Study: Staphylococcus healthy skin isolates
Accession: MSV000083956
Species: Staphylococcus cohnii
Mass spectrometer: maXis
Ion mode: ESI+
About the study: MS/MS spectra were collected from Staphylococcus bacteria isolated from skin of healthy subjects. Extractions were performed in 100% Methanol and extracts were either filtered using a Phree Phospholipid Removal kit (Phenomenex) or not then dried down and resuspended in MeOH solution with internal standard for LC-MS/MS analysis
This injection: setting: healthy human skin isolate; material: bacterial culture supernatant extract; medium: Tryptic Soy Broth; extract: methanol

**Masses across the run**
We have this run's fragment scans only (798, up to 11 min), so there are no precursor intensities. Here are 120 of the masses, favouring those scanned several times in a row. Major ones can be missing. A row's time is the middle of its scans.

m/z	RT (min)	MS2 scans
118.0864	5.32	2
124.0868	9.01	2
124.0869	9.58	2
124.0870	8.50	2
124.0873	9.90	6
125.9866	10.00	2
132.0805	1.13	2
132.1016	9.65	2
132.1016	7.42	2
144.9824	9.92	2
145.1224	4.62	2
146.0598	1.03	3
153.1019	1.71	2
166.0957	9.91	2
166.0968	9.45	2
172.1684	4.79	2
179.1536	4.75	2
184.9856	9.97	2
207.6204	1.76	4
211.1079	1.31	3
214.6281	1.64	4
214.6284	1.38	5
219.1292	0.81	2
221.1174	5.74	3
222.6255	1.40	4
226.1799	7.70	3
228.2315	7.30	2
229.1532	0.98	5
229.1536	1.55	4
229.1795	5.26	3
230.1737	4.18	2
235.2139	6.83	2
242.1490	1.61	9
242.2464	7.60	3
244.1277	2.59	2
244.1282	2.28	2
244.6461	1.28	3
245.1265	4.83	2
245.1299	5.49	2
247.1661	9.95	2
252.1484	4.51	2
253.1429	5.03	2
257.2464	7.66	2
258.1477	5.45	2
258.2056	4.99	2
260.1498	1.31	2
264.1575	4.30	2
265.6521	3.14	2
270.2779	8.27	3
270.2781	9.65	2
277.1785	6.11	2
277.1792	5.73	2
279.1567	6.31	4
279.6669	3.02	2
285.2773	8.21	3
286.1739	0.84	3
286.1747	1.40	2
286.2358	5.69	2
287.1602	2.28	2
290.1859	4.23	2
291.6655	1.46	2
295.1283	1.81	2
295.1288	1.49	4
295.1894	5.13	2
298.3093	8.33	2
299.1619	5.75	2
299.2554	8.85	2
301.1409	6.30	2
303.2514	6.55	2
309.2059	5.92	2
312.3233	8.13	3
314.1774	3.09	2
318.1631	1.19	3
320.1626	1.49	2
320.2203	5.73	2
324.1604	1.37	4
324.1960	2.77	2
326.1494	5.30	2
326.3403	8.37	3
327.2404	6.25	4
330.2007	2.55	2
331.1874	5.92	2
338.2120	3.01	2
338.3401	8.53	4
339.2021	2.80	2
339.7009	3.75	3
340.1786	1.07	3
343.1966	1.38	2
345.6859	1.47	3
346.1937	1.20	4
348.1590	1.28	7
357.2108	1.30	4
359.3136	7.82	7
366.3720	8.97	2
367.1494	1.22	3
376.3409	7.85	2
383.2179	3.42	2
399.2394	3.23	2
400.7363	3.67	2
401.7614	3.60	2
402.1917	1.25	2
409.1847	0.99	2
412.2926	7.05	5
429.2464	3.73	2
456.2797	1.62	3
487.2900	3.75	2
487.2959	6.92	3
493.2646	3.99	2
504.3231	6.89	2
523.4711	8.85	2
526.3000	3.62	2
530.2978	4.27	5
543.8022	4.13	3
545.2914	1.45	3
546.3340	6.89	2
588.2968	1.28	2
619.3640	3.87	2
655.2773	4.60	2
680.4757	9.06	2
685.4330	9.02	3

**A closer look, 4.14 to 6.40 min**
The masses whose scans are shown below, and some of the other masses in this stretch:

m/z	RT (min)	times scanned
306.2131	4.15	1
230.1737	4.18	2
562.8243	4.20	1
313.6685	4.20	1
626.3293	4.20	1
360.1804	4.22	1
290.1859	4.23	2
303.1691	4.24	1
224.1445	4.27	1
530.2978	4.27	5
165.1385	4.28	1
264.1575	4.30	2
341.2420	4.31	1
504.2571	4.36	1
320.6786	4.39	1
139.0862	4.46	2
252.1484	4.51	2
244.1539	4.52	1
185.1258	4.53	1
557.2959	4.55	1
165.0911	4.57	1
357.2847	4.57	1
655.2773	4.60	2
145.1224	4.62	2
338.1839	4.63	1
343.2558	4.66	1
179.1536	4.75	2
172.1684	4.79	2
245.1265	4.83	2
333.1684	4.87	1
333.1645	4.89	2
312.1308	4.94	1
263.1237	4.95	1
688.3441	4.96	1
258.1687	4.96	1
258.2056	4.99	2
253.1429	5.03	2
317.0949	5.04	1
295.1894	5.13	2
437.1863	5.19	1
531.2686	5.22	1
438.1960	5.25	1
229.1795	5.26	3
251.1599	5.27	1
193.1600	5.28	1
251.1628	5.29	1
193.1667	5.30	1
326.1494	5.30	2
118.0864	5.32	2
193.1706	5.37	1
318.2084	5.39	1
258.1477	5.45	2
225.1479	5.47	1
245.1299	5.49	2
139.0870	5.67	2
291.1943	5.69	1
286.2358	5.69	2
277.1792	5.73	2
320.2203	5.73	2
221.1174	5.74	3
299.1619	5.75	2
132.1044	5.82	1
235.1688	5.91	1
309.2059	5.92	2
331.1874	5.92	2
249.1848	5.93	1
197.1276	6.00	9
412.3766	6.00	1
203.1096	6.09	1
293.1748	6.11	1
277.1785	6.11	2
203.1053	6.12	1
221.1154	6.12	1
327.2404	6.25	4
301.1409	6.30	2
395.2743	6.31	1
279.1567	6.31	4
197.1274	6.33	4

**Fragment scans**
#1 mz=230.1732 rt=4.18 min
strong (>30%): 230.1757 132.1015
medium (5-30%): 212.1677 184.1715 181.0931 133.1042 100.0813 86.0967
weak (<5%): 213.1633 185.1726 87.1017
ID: Likely formula C12H23NO3 ([M+H]+, ion C12H24NO3+). Estimated probability 0.97.
Annotated peaks:
  86.0967 = C5H12N+
  132.1015 = C6H14NO2+
  184.1715 = C11H22NO+
  230.1757 = C12H24NO3+ (precursor)

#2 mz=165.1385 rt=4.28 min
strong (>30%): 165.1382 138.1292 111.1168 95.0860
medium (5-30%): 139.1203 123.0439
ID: Likely formula C10H16N2 ([M+H]+, ion C10H17N2+). Estimated probability 0.91.
Ranked candidates for C10H16N2 [M+H]+:
  2,5-diisocyano-2,5-dimethylhexane, [C-]#[N+]C(C)(C)CCC(C)(C)[N+]#[C-] 28%
  2,5-diisocyano-2,4-dimethylhexane, [C-]#[N+]C(C)C(C)CC(C)(C)[N+]#[C-] 7%
  other 65%
Annotated peaks:
  95.0860 = C7H11+
  111.1168 = C8H15+
  138.1292 = C9H16N+
  165.1382 = C10H17N2+ (precursor)

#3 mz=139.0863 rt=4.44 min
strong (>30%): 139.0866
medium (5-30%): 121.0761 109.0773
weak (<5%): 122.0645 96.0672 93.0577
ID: Likely formula C7H10N2O ([M+H]+, ion C7H11N2O+). Estimated probability 0.96.
Ranked candidates for C7H10N2O [M+H]+:
  (5-cyclopropyl-1H-imidazol-2-yl)methanol, OCc1ncc(C2CC2)[nH]1 37%
  3-(2-methyl-1H-imidazol-5-yl)prop-2-en-1-ol, Cc1ncc(C=CCO)[nH]1 19%
  other 44%
Annotated peaks:
  109.0773 = C6H9N2+
  121.0761 = C7H9N2+
  139.0866 = C7H11N2O+ (precursor)

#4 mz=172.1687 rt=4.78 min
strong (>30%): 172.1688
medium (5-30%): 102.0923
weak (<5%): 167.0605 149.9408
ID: Likely formula C10H21NO ([M+H]+, ion C10H22NO+). Estimated probability 0.91.
Annotated peaks:
  102.0923 = C5H12NO+
  172.1688 = C10H22NO+ (precursor)

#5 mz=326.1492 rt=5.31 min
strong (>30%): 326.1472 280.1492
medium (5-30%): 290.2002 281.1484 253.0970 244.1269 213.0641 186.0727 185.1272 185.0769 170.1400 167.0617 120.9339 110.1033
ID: Best ion formula, uncertain: C18H20N3O3+. A better scan would help confirm this.

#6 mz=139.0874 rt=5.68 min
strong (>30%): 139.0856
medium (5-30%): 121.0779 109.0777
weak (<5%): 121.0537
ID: Likely formula C7H10N2O ([M+H]+, ion C7H11N2O+). Estimated probability 0.93.
Annotated peaks:
  109.0777 = C6H9N2+
  139.0856 = C7H11N2O+ (precursor)

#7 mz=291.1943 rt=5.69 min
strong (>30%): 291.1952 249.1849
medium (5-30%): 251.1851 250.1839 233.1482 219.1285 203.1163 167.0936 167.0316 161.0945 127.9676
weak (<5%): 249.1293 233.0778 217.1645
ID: Ion formula C18H27O3+; adduct and structure open. A better scan would help confirm this. Estimated probability 0.93.
Ranked candidates for C18H26O3 [M+H]+:
  Octinoxate, CCCCC(CC)COC(=O)C=Cc1ccc(OC)cc1 13%
  other 87%
Annotated peaks:
  161.0945 = C11H13O+
  249.1849 = C16H25O2+
  291.1952 = C18H27O3+ (precursor)

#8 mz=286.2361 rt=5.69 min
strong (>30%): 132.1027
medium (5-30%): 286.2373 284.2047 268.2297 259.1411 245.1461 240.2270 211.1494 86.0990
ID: Likely formula C16H31NO3 ([M+H]+, ion C16H32NO3+). A better scan would help confirm this. Estimated probability 0.76.
Ranked candidates for C16H31NO3 [M+H]+:
  Leu-C10:0, CCCCCCCCCC(=O)NC(CC(C)C)C(=O)O 10%
  2-(decanoylamino)-3-methylpentanoic acid, CCCCCCCCCC(=O)NC(C(=O)O)C(C)CC (in silico) 4%
  other 86%
Annotated peaks:
  132.1027 = C6H14NO2+
  268.2297 = C16H30NO2+
  286.2373 = C16H32NO3+ (precursor)

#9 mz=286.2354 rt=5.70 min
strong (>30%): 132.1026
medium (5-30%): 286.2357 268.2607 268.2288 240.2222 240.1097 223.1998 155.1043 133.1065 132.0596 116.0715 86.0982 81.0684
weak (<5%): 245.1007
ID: Likely formula C16H31NO3 ([M+H]+, ion C16H32NO3+). A better scan would help confirm this. Estimated probability 0.87.
Ranked candidates for C16H31NO3 [M+H]+:
  2-(decanoylamino)hexanoic acid, CCCCCCCCCC(=O)NC(CCCC)C(=O)O 21%
  Leu-C10:0, CCCCCCCCCC(=O)NC(CC(C)C)C(=O)O 9%
  2-(decanoylamino)-3-methylpentanoic acid, CCCCCCCCCC(=O)NC(C(=O)O)C(C)CC (in silico) 3%
  other 67%
Annotated peaks:
  81.0684 = C6H9+
  86.0982 = C5H12N+
  116.0715 = C5H10NO2+
  132.1026 = C6H14NO2+
  268.2288 = C16H30NO2+
  286.2357 = C16H32NO3+ (precursor)

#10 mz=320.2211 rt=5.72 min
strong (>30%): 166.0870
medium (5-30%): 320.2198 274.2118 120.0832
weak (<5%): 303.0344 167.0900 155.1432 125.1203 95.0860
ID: Tentative: Phe-C10:0 (C19H29NO3, [M+H]+), CCCCCCCCCC(=O)NC(Cc1ccccc1)C(=O)O, or a close isomer.
Annotated peaks:
  95.0860 = C7H11+
  155.1432 = C10H19O+
  166.0870 = C9H12NO2+
  320.2198 = C19H30NO3+ (precursor)

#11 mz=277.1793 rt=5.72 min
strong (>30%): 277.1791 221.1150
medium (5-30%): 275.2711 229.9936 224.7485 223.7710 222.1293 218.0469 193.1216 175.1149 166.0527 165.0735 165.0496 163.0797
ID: Best ion formula, uncertain: C17H25O3+.

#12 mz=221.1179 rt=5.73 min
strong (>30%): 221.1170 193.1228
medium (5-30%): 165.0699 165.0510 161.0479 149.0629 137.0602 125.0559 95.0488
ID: Best ion formula, uncertain: C13H17O3+.

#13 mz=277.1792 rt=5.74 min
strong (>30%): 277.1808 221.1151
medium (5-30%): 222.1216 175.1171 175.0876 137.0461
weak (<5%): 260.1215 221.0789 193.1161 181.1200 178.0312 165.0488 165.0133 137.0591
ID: Best ion formula, uncertain: C17H25O3+. A better scan would help confirm this. Estimated probability 0.81.
Annotated peaks:
  137.0591 = C8H9O2+
  181.1200 = C11H17O2+
  221.1151 = C13H17O3+
  277.1808 = C17H25O3+ (precursor)

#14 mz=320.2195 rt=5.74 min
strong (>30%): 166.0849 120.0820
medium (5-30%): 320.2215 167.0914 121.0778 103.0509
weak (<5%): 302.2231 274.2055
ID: Tentatively Phe-C10:0, CCCCCCCCCC(=O)NC(Cc1ccccc1)C(=O)O (C19H29NO3, [M+H]+). A better scan would help confirm this. Estimated probability 0.59.
Ranked candidates for C19H29NO3 [M+H]+:
  Phe-C10:0, CCCCCCCCCC(=O)NC(Cc1ccccc1)C(=O)O 59%
  other 41%
Annotated peaks:
  120.0820 = C8H10N+
  166.0849 = C9H12NO2+
  320.2215 = C19H30NO3+ (precursor)

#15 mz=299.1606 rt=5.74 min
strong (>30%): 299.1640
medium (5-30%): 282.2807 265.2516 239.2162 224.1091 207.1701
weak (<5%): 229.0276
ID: Best ion formula, uncertain: C17H24NaO3+. This ion alone may not settle the call.

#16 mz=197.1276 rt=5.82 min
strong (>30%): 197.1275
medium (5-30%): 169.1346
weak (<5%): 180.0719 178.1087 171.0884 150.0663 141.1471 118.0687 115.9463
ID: Likely formula C10H16N2O2 ([M+H]+, ion C10H17N2O2+). A better scan would help confirm this. Estimated probability 0.78.
Annotated peaks:
  169.1346 = C9H17N2O+
  197.1275 = C10H17N2O2+ (precursor)

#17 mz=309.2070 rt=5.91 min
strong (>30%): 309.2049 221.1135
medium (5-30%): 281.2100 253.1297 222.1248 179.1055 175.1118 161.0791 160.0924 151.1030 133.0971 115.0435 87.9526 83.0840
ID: Best ion formula, uncertain: C18H29O4+. A better scan would help confirm this.

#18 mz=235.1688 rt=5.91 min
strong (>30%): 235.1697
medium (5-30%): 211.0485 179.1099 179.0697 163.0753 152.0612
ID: Ion formula C15H23O2+; adduct and structure open. A better scan would help confirm this.

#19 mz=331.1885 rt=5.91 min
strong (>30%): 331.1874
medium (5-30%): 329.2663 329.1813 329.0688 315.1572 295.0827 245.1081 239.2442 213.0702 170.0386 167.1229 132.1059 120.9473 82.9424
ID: Best ion formula, uncertain: C18H28NaO4+. This ion alone may not settle the call.

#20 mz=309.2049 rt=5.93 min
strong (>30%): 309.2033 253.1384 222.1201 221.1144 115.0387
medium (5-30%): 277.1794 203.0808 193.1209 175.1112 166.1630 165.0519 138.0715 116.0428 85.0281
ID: Best ion formula, uncertain: C18H29O4+. A better scan would help confirm this. Estimated probability 0.77.
Annotated peaks:
  85.0281 = C4H5O2+
  115.0387 = C5H7O3+
  175.1112 = C12H15O+
  193.1209 = C12H17O2+
  221.1144 = C13H17O3+
  277.1794 = C17H25O3+
  309.2033 = C18H29O4+ (precursor)

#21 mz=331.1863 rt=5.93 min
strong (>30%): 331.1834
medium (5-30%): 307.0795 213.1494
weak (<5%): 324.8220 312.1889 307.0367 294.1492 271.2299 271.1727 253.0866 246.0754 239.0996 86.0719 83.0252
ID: Best ion formula, uncertain: C18H28NaO4+. This ion alone may not settle the call.

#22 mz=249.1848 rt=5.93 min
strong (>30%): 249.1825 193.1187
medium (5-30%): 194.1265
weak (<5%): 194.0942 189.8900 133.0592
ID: Ion formula C16H25O2+; adduct and structure open. A better scan would help confirm this.

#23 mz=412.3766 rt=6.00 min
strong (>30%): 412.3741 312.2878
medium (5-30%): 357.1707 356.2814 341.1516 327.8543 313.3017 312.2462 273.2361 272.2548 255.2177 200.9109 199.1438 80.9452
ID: Ion formula C25H50NO3+; adduct and structure open. A better scan would help confirm this.

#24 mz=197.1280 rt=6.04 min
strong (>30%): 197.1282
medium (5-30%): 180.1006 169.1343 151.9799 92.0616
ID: Likely formula C10H16N2O2 ([M+H]+, ion C10H17N2O2+). Estimated probability 0.91.
Annotated peaks:
  169.1343 = C9H17N2O+
  180.1006 = C10H14NO2+
  197.1282 = C10H17N2O2+ (precursor)

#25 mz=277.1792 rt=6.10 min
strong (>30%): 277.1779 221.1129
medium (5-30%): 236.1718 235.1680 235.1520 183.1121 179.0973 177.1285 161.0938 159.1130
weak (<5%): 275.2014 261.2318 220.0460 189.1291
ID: Ion formula C17H25O3+; adduct and structure open. A better scan would help confirm this.

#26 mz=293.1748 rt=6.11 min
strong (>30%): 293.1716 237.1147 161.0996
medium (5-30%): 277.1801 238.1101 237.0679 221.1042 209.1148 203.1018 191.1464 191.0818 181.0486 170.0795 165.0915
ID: Best ion formula, uncertain: C17H25O4+. A better scan would help confirm this. Some main peaks are unassigned, so the spectrum may be mixed.

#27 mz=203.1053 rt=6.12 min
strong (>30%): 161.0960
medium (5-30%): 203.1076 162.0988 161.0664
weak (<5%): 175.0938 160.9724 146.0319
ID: Best ion formula, uncertain: C13H15O2+. Estimated probability 0.66.
Annotated peaks:
  161.0960 = C11H13O+
  203.1076 = C13H15O2+ (precursor)

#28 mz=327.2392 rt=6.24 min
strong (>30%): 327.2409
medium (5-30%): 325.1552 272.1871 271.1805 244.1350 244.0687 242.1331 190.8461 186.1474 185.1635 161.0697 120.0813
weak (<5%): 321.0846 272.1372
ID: Best ion formula, uncertain: C21H31N2O+. A better scan would help confirm this.

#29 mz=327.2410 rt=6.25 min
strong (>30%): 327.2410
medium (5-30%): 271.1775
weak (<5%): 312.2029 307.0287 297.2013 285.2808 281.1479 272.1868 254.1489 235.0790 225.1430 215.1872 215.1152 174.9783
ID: Best ion formula, uncertain: C21H31N2O+. A better scan would help confirm this.

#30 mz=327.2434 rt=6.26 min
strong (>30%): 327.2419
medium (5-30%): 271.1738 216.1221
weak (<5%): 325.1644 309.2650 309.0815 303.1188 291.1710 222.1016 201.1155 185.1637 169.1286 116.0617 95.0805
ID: Best ion formula, uncertain: C21H31N2O+. A better scan would help confirm this.

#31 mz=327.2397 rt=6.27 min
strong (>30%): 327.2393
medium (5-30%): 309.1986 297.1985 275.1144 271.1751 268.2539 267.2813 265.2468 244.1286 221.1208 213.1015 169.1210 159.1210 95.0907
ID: Best ion formula, uncertain: C21H31N2O+. A better scan would help confirm this.

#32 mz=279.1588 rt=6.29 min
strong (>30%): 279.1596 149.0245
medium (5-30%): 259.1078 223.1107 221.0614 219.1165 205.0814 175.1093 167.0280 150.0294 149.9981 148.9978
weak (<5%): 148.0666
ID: [M+H]+ of C16H22O4; a weak lead is Dibutyl phthalate, CCCCOC(=O)c1ccccc1C(=O)OCCCC or something close to it. A better scan would help confirm this. Estimated probability 0.65.
Ranked candidates for C16H22O4 [M+H]+:
  Dibutyl phthalate, CCCCOC(=O)c1ccccc1C(=O)OCCCC 47%
  Butyl isobutyl phthalate, CCCCOC(=O)c1ccccc1C(=O)OCC(C)C 6%
  other 47%
Annotated peaks:
  149.0245 = C8H5O3+
  279.1596 = C16H23O4+ (precursor)

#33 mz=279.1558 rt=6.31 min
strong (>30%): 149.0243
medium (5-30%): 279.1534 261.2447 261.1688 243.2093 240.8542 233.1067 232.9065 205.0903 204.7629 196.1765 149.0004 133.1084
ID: Ion formula C16H23O4+; adduct and structure open. A better scan would help confirm this. Some main peaks are unassigned, so the spectrum may be mixed.

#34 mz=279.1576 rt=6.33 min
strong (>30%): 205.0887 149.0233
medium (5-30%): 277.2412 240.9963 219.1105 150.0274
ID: Ion formula C16H23O4+; adduct and structure open. A better scan would help confirm this.

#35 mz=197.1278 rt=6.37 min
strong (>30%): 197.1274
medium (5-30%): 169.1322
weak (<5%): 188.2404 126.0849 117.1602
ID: Likely formula C10H16N2O2 ([M+H]+, ion C10H17N2O2+). Estimated probability 0.70.
Annotated peaks:
  169.1322 = C9H17N2O+
  197.1274 = C10H17N2O2+ (precursor)

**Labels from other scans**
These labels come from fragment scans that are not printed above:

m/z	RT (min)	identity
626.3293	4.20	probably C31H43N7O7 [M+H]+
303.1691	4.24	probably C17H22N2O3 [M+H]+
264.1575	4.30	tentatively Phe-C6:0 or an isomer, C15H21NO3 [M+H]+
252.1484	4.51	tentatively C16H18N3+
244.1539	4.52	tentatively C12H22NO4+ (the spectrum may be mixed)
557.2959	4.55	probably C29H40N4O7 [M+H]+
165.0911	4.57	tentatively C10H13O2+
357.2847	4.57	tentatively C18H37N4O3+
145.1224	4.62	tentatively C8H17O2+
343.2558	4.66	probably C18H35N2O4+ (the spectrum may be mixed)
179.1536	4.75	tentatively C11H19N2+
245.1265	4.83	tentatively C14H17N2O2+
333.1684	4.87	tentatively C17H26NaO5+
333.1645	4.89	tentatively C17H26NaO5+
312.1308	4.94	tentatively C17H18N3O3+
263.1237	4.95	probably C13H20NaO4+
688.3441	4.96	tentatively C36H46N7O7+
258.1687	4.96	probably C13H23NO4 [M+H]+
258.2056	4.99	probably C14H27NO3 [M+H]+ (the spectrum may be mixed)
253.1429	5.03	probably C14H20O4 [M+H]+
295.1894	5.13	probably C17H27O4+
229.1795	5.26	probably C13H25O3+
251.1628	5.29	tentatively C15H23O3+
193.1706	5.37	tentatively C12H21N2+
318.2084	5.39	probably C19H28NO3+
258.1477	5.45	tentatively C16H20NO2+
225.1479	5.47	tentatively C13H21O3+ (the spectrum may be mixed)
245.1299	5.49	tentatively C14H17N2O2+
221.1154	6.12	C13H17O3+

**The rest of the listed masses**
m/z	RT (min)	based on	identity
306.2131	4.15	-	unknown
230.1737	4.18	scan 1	probably C12H23NO3 [M+H]+
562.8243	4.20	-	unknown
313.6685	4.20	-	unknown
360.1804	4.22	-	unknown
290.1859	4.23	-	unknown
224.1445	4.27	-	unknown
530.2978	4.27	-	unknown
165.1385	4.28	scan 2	probably C10H16N2 [M+H]+
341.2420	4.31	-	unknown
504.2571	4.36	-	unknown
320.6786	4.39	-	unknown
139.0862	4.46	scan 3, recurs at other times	probably C7H10N2O [M+H]+ (perhaps background, or a peak's tail)
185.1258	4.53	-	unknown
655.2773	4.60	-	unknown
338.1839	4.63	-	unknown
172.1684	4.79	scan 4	probably C10H21NO [M+H]+
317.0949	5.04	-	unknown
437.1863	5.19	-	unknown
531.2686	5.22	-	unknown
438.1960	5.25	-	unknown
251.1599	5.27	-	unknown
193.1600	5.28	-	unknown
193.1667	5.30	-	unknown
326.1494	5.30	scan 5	tentatively C18H20N3O3+
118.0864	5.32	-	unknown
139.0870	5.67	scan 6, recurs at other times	probably C7H10N2O [M+H]+ (perhaps background, or a peak's tail)
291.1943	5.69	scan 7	probably C18H27O3+
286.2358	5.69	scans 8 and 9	probably C16H31NO3 [M+H]+
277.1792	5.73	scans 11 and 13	tentatively C17H25O3+
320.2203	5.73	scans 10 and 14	tentatively Phe-C10:0 or an isomer, C19H29NO3 [M+H]+
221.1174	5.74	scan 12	tentatively C13H17O3+
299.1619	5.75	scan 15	tentatively C17H24NaO3+
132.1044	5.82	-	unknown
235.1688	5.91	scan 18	probably C15H23O2+
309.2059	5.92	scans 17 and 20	tentatively C18H29O4+
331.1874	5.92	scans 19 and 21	tentatively C18H28NaO4+
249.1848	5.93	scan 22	probably C16H25O2+
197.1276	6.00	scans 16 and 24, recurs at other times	probably C10H16N2O2 [M+H]+ (perhaps background, or a peak's tail)
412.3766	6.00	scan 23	probably C25H50NO3+
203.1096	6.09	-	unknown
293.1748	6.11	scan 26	tentatively C17H25O4+ (the spectrum may be mixed)
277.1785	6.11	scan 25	probably C17H25O3+
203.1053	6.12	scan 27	tentatively C13H15O2+
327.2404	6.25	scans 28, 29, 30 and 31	tentatively C21H31N2O+
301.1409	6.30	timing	probably [M+Na]+ of the molecule that gives 279.1567 (tentatively Dibutyl phthalate or an isomer), usually a lab contaminant
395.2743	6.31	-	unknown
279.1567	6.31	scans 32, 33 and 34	tentatively Dibutyl phthalate or an isomer, C16H22O4 [M+H]+, usually a lab contaminant
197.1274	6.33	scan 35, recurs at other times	probably C10H16N2O2 [M+H]+ (perhaps background, or a peak's tail)

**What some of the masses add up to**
- At 6.31 min, 2 masses probably come from one molecule, tentatively Dibutyl phthalate or an isomer (C16H22O4), usually a lab contaminant: 279.1567 [M+H]+ and 301.1409 [M+Na]+.